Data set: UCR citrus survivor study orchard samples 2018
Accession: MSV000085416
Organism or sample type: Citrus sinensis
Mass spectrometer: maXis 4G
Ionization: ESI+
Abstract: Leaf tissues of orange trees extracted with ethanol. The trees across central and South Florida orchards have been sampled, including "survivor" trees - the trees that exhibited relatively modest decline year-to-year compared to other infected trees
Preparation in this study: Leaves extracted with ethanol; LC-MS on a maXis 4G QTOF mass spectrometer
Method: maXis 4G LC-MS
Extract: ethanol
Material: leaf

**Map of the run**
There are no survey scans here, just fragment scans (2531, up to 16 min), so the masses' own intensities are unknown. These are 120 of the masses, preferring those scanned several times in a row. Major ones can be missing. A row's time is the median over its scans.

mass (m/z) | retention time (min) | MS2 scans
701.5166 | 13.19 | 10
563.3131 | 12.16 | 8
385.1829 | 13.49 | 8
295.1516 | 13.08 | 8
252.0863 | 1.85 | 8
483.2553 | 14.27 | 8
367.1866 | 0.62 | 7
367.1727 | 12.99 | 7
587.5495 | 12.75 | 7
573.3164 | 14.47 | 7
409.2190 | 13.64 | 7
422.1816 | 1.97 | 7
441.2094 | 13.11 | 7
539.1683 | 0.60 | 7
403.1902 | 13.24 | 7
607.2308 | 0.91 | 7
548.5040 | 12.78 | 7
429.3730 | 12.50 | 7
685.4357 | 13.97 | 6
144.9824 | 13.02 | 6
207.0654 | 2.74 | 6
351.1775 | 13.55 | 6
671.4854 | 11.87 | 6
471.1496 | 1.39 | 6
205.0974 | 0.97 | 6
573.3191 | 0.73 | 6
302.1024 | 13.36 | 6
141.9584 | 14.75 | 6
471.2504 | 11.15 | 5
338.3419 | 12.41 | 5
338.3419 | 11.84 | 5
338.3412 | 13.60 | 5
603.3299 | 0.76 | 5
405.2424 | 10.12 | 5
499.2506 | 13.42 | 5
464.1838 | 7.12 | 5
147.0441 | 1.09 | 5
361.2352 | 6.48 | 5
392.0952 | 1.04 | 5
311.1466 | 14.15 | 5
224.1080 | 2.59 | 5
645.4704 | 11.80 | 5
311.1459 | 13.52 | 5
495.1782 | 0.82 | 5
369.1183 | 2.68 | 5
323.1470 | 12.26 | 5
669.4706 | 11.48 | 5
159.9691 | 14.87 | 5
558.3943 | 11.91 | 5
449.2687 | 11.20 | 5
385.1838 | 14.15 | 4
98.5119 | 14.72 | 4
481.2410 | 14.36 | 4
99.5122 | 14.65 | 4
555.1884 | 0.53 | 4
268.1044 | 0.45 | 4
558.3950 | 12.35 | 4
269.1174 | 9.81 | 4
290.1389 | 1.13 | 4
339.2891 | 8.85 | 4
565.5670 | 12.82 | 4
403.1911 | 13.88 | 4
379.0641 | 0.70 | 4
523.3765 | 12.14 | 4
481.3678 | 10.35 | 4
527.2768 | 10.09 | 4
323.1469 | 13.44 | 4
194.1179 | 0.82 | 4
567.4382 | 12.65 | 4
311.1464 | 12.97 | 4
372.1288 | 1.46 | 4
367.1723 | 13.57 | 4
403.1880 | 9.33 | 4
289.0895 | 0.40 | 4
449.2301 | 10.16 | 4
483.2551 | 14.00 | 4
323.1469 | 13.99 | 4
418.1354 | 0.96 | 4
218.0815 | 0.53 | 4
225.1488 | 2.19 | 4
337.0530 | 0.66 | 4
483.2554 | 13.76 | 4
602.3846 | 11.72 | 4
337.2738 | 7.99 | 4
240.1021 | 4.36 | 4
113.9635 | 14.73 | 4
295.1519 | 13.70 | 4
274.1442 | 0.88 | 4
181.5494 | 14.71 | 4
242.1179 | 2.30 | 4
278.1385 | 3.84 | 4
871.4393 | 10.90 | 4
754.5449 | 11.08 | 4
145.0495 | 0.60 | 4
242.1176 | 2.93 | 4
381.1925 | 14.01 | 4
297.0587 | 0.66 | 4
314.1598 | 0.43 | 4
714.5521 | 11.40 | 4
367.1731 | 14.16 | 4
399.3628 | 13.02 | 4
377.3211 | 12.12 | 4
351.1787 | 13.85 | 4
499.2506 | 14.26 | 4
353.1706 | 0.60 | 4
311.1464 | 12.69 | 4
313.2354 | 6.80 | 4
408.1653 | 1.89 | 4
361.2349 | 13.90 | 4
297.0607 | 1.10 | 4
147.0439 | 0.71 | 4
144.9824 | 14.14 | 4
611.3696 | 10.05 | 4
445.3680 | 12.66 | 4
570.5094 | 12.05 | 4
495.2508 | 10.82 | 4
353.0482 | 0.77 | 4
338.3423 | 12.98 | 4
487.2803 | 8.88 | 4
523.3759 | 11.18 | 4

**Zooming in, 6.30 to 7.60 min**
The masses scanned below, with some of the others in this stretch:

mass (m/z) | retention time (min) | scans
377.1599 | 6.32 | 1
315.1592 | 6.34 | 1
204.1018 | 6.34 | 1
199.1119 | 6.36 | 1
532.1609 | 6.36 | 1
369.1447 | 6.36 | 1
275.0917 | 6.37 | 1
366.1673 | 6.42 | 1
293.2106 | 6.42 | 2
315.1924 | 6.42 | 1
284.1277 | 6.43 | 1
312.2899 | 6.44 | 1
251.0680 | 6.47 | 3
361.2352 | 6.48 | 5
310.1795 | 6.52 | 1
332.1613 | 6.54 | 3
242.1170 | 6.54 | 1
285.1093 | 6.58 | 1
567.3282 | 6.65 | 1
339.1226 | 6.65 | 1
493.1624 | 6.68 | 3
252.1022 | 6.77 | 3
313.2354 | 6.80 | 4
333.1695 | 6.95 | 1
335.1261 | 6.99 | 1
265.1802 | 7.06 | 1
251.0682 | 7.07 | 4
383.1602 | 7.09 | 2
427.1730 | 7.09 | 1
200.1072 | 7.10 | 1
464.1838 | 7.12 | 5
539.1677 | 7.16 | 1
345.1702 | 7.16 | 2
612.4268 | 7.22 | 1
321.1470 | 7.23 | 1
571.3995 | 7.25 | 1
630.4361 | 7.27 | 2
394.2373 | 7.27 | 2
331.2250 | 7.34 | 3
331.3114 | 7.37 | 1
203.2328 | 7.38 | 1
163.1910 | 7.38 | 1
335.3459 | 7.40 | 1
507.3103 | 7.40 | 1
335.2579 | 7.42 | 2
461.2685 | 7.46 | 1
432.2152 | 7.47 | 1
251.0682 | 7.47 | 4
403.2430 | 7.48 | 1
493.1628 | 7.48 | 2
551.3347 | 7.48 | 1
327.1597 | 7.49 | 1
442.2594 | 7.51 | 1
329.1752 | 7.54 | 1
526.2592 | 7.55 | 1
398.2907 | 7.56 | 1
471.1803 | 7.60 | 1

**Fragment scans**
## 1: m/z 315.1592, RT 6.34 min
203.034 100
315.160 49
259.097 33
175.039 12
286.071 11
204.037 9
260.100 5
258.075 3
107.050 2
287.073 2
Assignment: C19H23O4+; most likely C19H22O4 as [M+H]+. No structure assigned.
Ranked candidates for C19H22O4 [M+H]+: Eriosemation, CC(C)=CCc1c(O)c(CC=C(C)C)c2occc(=O)c2c1O (23%); none of these (77%)
Fragment ions: 175.039: C10H7O3+; 203.034: C11H7O4+; 259.097: C15H15O4+ (C4H8 lost); 315.160: C19H23O4+ precursor

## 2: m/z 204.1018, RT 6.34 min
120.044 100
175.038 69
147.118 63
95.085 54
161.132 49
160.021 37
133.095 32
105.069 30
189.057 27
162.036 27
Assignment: C12H14NO2+; most likely C12H13NO2 as [M+H]+. No structure assigned.

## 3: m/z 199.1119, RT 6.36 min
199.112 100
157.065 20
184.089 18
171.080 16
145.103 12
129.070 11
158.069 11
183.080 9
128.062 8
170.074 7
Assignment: Ion formula C14H15O+; adduct and structure open.
Fragment ions: 128.062: C10H8+•; 129.070: C10H9+ (C4H6O lost); 157.065: C11H9O+ (C3H6 lost); 171.080: C12H11O+ (C2H4 lost); 183.080: C13H11O+ (CH4 lost); 184.089: C13H12O+•

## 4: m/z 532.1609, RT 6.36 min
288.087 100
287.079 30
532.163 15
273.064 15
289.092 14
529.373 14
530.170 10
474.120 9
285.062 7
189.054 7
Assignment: C29H26NO9+; most likely C29H25NO9 as [M+H]+. No structure assigned.
Ranked candidates for C29H25NO9 [M+H]+: COc1cc(O)c2c(=O)c3ccc(O)c(OC4c5c(ccc6ccc(=O)oc56)OC(C)(C)C4O)c3n(C)c2c1 (45%); none of these (55%)
Fragment ions: 189.054: C11H9O3+; 273.064: C14H11NO5+•; 285.062: C12H13O8+; 287.079: C15H13NO5+•; 288.087: C15H14NO5+; 474.120: C26H20NO8+ (C3H6O lost); 532.163: C29H26NO9+ precursor

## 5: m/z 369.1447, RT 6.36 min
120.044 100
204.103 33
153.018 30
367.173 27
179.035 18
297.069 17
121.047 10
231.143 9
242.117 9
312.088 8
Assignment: Tentative composition C20H21N2O5+.
Fragment ions: 120.044: C7H6NO+; 153.018: C7H5O4+; 179.035: C9H7O4+; 204.103: C12H14NO2+; 242.117: C15H16NO2+; 312.088: C17H14NO5+ (C3H7N lost)

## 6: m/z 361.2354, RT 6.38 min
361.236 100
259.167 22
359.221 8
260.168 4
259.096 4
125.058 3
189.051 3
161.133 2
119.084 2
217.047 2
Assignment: C20H34NaO4+; most likely C20H34O4 as [M+Na]+. No structure assigned.
Fragment ions: 125.058: C5H10NaO2+; 161.133: C12H17+; 189.051: C9H10NaO3+; 259.167: C15H24NaO2+; 361.236: C20H34NaO4+ precursor

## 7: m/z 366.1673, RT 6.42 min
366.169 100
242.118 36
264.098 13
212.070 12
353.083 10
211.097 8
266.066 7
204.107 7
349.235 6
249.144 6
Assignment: Tentative composition C20H25NNaO4+.

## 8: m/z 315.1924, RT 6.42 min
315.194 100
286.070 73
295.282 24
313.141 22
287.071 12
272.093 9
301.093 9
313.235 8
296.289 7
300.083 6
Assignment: Ion formula C18H28NaO3+; adduct and structure open. Another ion of the same compound would help confirm this. Some main peaks are unassigned, so the spectrum may be mixed.

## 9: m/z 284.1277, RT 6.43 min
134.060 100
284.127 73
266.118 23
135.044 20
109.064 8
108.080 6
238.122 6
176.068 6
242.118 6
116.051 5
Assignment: C17H18NO3+; most likely C17H17NO3 as [M+H]+. No structure assigned.
Fragment ions: 109.064: C7H9O+; 134.060: C8H8NO+; 135.044: C8H7O2+; 238.122: C16H16NO+ (CH2O2 lost); 242.118: C15H16NO2+ (C2H2O lost); 266.118: C17H16NO2+ (H2O lost); 284.127: C17H18NO3+ precursor

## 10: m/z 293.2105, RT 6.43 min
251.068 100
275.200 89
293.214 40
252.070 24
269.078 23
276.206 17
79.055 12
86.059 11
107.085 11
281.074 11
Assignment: Ion formula C18H29O3+; adduct and structure open. Some main peaks are unassigned, so the spectrum may be mixed.

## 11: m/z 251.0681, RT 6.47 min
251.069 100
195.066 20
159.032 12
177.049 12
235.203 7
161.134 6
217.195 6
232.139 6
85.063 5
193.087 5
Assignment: No formula scored well. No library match.

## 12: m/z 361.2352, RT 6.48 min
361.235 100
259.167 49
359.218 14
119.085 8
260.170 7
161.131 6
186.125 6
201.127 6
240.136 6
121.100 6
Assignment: C20H34NaO4+; most likely C20H34O4 as [M+Na]+. No structure assigned. Likely class: Prenol lipids.
Fragment ions: 119.085: C9H11+; 121.100: C9H13+; 240.136: C13H20O4+•; 259.167: C15H24NaO2+; 361.235: C20H34NaO4+ precursor

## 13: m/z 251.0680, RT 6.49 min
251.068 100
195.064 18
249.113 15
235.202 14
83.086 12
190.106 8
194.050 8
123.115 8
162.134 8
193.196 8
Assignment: Fragments with one fitting formula: 83.086 C6H11+. No formula scored well. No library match.

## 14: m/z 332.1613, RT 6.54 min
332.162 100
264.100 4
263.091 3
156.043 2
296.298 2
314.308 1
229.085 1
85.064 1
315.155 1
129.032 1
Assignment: C20H23NNaO2+; most likely C20H23NO2 as [M+Na]+. No structure assigned. Another ion of the same compound would help confirm this.
Fragment ions: 85.064: C5H9O+; 156.043: C8H7NNaO+; 229.085: C15H12NNa+•; 263.091: C15H14NNaO2+•; 264.100: C15H15NNaO2+ (C5H8 lost); 332.162: C20H23NNaO2+ precursor

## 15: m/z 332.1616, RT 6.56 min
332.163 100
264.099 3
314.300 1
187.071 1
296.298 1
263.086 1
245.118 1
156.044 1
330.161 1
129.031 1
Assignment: C20H23NNaO2+; most likely C20H23NO2 as [M+Na]+. No structure assigned. Another ion of the same compound would help confirm this.
Fragment ions: 129.031: C7H6NaO+; 156.044: C10H6NO+; 264.099: C15H15NNaO2+ (C5H8 lost); 332.163: C20H23NNaO2+ precursor

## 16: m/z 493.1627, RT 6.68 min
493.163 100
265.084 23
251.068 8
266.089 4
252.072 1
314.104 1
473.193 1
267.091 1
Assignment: C29H26NaO6+; most likely C29H26O6 as [M+Na]+. No structure assigned. Likely class: Coumarins and derivatives.
Fragment ions: 251.068: C14H12NaO3+; 265.084: C15H14NaO3+; 493.163: C29H26NaO6+ precursor

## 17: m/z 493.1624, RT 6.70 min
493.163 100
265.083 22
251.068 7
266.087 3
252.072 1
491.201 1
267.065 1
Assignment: C29H26NaO6+; most likely C29H26O6 as [M+Na]+. No structure assigned. Likely class: Coumarins and derivatives.
Fragment ions: 251.068: C14H12NaO3+; 265.083: C15H14NaO3+; 493.163: C29H26NaO6+ precursor

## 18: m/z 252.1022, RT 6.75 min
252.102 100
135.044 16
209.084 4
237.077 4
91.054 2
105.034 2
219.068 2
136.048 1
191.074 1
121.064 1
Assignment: C16H14NO2+; most likely C16H13NO2 as [M+H]+. No structure assigned.
Fragment ions: 91.054: C7H7+; 105.034: C7H5O+; 121.064: C8H9O+; 135.044: C8H7O2+; 209.084: C14H11NO+•; 237.077: C15H11NO2+•; 252.102: C16H14NO2+ precursor

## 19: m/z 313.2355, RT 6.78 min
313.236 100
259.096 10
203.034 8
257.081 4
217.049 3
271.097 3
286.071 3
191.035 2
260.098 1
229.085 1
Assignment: Tentative composition C16H34NaO4+. Another ion of the same compound would help confirm this.

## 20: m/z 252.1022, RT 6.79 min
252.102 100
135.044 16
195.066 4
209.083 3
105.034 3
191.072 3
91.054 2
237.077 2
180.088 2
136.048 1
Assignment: Tentative composition C16H14NO2+.
Ranked candidates for C16H13NO2 [M+H]+: 2-(3-methoxyphenyl)-5-phenyl-1,3-oxazole, COc1cccc(-c2ncc(-c3ccccc3)o2)c1 (16%); none of these (84%)
Fragment ions: 91.054: C7H7+; 105.034: C7H5O+; 135.044: C8H7O2+; 191.072: C14H9N+•; 209.083: C14H11NO+•; 237.077: C15H11NO2+•; 252.102: C16H14NO2+ precursor

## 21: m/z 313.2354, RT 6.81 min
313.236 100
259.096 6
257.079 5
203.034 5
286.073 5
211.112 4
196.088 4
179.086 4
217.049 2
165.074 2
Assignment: Tentative composition C16H34NaO4+. Another ion of the same compound would help confirm this.

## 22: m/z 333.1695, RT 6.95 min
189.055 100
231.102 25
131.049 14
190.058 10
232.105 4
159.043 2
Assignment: C19H25O5+; most likely C19H24O5 as [M+H]+. No structure assigned. Likely class: Coumarins and derivatives.
Fragment ions: 131.049: C9H7O+; 189.055: C11H9O3+; 231.102: C14H15O3+

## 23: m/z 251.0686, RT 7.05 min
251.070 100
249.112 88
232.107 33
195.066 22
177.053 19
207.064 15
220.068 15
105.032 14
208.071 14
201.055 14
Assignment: No formula scored well. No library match.

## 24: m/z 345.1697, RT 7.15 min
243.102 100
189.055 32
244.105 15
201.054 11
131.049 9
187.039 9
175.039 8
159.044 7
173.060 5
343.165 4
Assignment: C20H25O5+; most likely C20H24O5 as [M+H]+. No structure assigned. Likely class: Coumarins and derivatives.
Ranked candidates for C20H24O5 [M+H]+: C=C(C)C(COC(=O)CC(C)C)c1c(OC)ccc2ccc(=O)oc12 (7%); COc1ccc2ccc(=O)oc2c1CC=C(C)COC(=O)CC(C)C (5%); none of these (88%)
Fragment ions: 131.049: C9H7O+; 159.044: C10H7O2+; 173.060: C11H9O2+; 175.039: C10H7O3+; 187.039: C11H7O3+; 189.055: C11H9O3+; 201.054: C12H9O3+; 243.102: C15H15O3+

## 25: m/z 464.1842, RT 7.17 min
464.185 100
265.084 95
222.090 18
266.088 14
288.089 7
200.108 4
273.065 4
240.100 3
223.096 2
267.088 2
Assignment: Ranked ion formulas (unconfirmed): C22H30N3O6S+ 0.13. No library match.

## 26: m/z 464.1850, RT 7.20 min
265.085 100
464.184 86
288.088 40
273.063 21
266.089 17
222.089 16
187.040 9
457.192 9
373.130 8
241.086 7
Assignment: Ranked ion formulas (unconfirmed): C22H30N3O6S+ 0.30. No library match.

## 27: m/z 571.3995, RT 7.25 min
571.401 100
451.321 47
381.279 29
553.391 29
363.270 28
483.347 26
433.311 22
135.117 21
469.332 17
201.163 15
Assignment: Ion formula C35H55O6+; adduct and structure open.
Fragment ions: 135.117: C10H15+; 201.163: C15H21+; 363.270: C26H35O+; 381.279: C26H37O2+; 451.321: C30H43O3+; 469.332: C30H45O4+; 483.347: C31H47O4+ (C4H8O2 lost); 553.391: C35H53O5+ (H2O lost); 571.401: C35H55O6+ precursor

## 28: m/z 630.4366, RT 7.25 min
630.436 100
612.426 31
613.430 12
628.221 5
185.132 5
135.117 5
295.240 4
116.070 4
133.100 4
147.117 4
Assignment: Tentative composition C37H60NO7+. Another ion of the same compound would help confirm this.
Fragment ions: 116.070: C5H10NO2+; 133.100: C10H13+; 135.117: C10H15+; 147.117: C11H15+; 185.132: C14H17+; 295.240: C22H31+; 612.426: C37H58NO6+ (H2O lost); 630.436: C37H60NO7+ precursor

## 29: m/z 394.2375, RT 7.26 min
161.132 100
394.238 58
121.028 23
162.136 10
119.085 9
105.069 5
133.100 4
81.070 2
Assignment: Tentative composition C25H32NO3+.
Fragment ions: 105.069: C8H9+; 119.085: C9H11+; 121.028: C7H5O2+; 161.132: C12H17+; 394.238: C25H32NO3+ precursor

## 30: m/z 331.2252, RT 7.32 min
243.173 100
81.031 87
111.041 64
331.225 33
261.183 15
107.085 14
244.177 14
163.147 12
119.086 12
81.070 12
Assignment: C19H32NaO3+; most likely C19H32O3 as [M+Na]+. No structure assigned.
Ranked candidates for C19H32O3 [M+Na]+: CC1=CC2C(CC1OC(=O)C(C)C)C(C)CCC2C(C)(C)O (23%); none of these (77%)
Fragment ions: 81.031: C3H6NaO+; 81.070: C6H9+; 107.085: C8H11+; 111.041: C4H8NaO2+; 119.086: C9H11+; 331.225: C19H32NaO3+ precursor

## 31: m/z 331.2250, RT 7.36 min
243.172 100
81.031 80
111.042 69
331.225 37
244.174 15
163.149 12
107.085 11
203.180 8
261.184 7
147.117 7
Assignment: C19H32NaO3+; most likely C19H32O3 as [M+Na]+. No structure assigned. Likely class: Prenol lipids.
Ranked candidates for C19H32O3 [M+Na]+: CC1=CC2C(CC1OC(=O)C(C)C)C(C)CCC2C(C)(C)O (23%); none of these (77%)
Fragment ions: 81.031: C3H6NaO+; 107.085: C8H11+; 111.042: C4H8NaO2+; 147.117: C11H15+; 203.180: C15H23+; 243.172: C15H24NaO+ (C4H8O2 lost); 261.184: C17H25O2+; 331.225: C19H32NaO3+ precursor

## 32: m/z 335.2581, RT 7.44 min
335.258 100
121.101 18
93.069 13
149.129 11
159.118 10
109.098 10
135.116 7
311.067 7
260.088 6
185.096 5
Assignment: Ion formula C21H35O3+; adduct and structure open.

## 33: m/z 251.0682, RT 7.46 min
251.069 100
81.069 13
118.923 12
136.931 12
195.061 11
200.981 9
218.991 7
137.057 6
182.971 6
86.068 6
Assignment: Tentatively oxybenzone, COc1ccc(C(=O)c2ccccc2)c(O)c1 (C14H12O3, [M+Na]+).

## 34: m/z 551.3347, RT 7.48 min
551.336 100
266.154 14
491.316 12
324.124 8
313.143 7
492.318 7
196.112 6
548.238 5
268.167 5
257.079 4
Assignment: Tentative composition C32H48NaO6+.
Fragment ions: 268.167: C15H24O4+•; 313.143: C19H21O4+; 492.318: C30H45NaO4+•; 551.336: C32H48NaO6+ precursor

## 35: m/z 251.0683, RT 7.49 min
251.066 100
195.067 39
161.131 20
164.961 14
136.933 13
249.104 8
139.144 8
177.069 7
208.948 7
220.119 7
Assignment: Ion formula C14H12NaO3+; adduct and structure open. Another ion of the same compound would help confirm this.

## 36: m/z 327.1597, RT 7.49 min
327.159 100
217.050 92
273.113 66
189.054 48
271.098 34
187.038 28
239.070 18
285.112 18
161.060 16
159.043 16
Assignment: C20H23O4+; most likely C20H22O4 as [M+H]+. No structure assigned.
Ranked candidates for C20H22O4 [M+H]+: Dentatin, C=CC(C)(C)c1c2c(c(OC)c3ccc(=O)oc13)C=CC(C)(C)O2 (9%); C=CC(C)(C)c1c(OC)c2c(c3ccc(=O)oc13)OC(C)(C)C=C2 (4%); none of these (87%)
Fragment ions: 159.043: C10H7O2+; 161.060: C10H9O2+; 187.038: C11H7O3+; 189.054: C11H9O3+; 217.050: C12H9O4+; 239.070: C15H11O3+ (C5H12O lost); 271.098: C16H15O4+ (C4H8 lost); 273.113: C16H17O4+ (C4H6 lost); 285.112: C17H17O4+ (C3H6 lost); 327.159: C20H23O4+ precursor

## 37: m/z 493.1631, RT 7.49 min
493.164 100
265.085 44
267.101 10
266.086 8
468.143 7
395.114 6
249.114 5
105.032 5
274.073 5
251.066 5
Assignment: C29H26NaO6+; most likely C29H26O6 as [M+Na]+. No structure assigned. A better scan would help confirm this.
Fragment ions: 105.032: C5H6NaO+; 249.114: C14H17O4+; 251.066: C14H12NaO3+; 265.085: C17H13O3+; 267.101: C17H15O3+; 493.164: C29H26NaO6+ precursor

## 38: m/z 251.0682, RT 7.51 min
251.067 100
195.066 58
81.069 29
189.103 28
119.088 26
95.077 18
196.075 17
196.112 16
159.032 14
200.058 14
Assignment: Ion formula C14H12NaO3+; adduct and structure open. Another ion of the same compound would help confirm this. Some main peaks are unassigned, so the spectrum may be mixed.

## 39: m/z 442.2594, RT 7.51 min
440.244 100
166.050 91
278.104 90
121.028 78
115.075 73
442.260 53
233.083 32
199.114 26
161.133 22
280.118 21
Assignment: Ranked ion formulas (unconfirmed): C26H36NO5+ 0.63. If C26H36NO5+: assigned ions: 280.118 C14H18NO5+, 278.104 C14H16NO5+, 166.050 C8H8NO3+, 161.133 C12H17+, 121.028 C7H5O2+, 115.075 C6H11O2+. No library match.

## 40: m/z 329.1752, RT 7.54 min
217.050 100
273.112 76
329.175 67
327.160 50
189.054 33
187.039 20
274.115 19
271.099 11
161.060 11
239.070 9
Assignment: C20H25O4+; most likely C20H24O4 as [M+H]+. No structure assigned.
Fragment ions: 161.060: C10H9O2+; 187.039: C11H7O3+; 189.054: C11H9O3+; 217.050: C12H9O4+; 273.112: C16H17O4+ (C4H8 lost); 329.175: C20H25O4+ precursor

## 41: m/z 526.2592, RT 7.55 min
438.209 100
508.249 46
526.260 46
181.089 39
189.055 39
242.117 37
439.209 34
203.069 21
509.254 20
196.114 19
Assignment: Tentative composition C33H36NO5+.
Fragment ions: 181.089: C13H11N+•; 189.055: C11H9O3+; 203.069: C12H11O3+; 242.117: C15H16NO2+; 438.209: C29H28NO3+ (C4H8O2 lost); 508.249: C33H34NO4+ (H2O lost); 526.260: C33H36NO5+ precursor

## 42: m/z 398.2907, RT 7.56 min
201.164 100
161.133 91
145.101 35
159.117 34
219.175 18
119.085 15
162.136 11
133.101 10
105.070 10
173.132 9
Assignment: C22H40NO5+; most likely C22H36O5 as [M+NH4]+. No structure assigned.
Fragment ions: 105.070: C8H9+; 119.085: C9H11+; 133.101: C10H13+; 145.101: C11H13+; 159.117: C12H15+; 161.133: C12H17+; 173.132: C13H17+; 201.164: C15H21+; 219.175: C15H23O+

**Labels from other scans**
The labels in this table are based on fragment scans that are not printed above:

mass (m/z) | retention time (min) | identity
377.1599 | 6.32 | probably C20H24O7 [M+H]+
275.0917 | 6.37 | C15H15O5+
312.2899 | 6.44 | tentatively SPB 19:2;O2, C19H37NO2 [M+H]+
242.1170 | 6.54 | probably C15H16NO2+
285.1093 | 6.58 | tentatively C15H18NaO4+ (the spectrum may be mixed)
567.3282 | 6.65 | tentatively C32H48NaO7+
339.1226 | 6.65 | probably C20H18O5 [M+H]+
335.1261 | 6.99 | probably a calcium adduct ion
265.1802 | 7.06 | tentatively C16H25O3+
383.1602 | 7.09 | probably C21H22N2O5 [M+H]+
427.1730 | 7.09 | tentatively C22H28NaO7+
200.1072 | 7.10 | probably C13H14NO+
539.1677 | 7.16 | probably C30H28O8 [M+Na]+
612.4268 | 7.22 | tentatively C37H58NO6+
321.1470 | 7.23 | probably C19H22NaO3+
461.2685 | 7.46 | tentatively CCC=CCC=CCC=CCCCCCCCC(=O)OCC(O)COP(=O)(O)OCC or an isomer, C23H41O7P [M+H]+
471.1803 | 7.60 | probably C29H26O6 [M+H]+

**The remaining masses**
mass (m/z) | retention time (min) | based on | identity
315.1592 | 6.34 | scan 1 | probably C19H22O4 [M+H]+
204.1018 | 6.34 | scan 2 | probably C12H13NO2 [M+H]+
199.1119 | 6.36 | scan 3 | C14H15O+
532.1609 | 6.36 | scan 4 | probably C29H25NO9 [M+H]+
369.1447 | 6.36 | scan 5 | tentatively C20H21N2O5+
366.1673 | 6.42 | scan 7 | tentatively C20H25NNaO4+
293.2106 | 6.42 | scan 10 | probably C18H29O3+ (the spectrum may be mixed)
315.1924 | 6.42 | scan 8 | probably C18H28NaO3+ (the spectrum may be mixed)
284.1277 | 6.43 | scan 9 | probably C17H17NO3 [M+H]+
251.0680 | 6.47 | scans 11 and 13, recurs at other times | unknown (perhaps background, or a peak's tail)
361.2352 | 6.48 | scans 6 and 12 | probably C20H34O4 [M+Na]+
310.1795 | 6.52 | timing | probably [M+H]+ of the molecule that gives 332.1613 (C20H23NO2)
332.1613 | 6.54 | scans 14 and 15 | probably C20H23NO2 [M+Na]+
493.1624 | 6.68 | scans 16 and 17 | probably C29H26O6 [M+Na]+
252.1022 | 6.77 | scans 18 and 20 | probably C16H13NO2 [M+H]+
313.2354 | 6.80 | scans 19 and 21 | tentatively C16H34NaO4+
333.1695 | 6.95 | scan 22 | probably C19H24O5 [M+H]+
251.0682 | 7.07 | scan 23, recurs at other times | unknown (perhaps background, or a peak's tail)
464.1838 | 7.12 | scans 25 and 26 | unknown
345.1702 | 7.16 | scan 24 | probably C20H24O5 [M+H]+
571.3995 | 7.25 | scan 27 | C35H55O6+
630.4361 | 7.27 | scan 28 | tentatively C37H60NO7+
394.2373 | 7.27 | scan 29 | tentatively C25H32NO3+
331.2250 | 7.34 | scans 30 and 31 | probably C19H32O3 [M+Na]+
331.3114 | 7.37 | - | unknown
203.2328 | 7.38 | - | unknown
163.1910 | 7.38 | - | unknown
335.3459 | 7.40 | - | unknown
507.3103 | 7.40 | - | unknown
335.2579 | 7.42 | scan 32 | probably C21H35O3+
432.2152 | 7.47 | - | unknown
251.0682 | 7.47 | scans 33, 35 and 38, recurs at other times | tentatively oxybenzone, C14H12O3 [M+Na]+ (perhaps background, or a peak's tail)
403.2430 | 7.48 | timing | probably [M+Na]+ of the molecule that gives 398.2907 (C22H36O5)
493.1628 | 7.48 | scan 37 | probably C29H26O6 [M+Na]+
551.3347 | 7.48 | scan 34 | tentatively C32H48NaO6+
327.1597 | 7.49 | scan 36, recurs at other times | probably C20H22O4 [M+H]+ (perhaps background, or a peak's tail)
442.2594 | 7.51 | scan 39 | unknown
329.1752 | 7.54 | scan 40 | probably C20H24O4 [M+H]+
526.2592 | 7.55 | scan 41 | tentatively C33H36NO5+
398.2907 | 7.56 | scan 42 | probably C22H36O5 [M+NH4]+

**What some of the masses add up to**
- At 6.54 min, 2 masses probably come from one molecule, C20H23NO2: 332.1613 [M+Na]+ and 310.1795 [M+H]+.
- At 7.56 min, 2 masses probably come from one molecule, C22H36O5: 398.2907 [M+NH4]+ and 403.2430 [M+Na]+.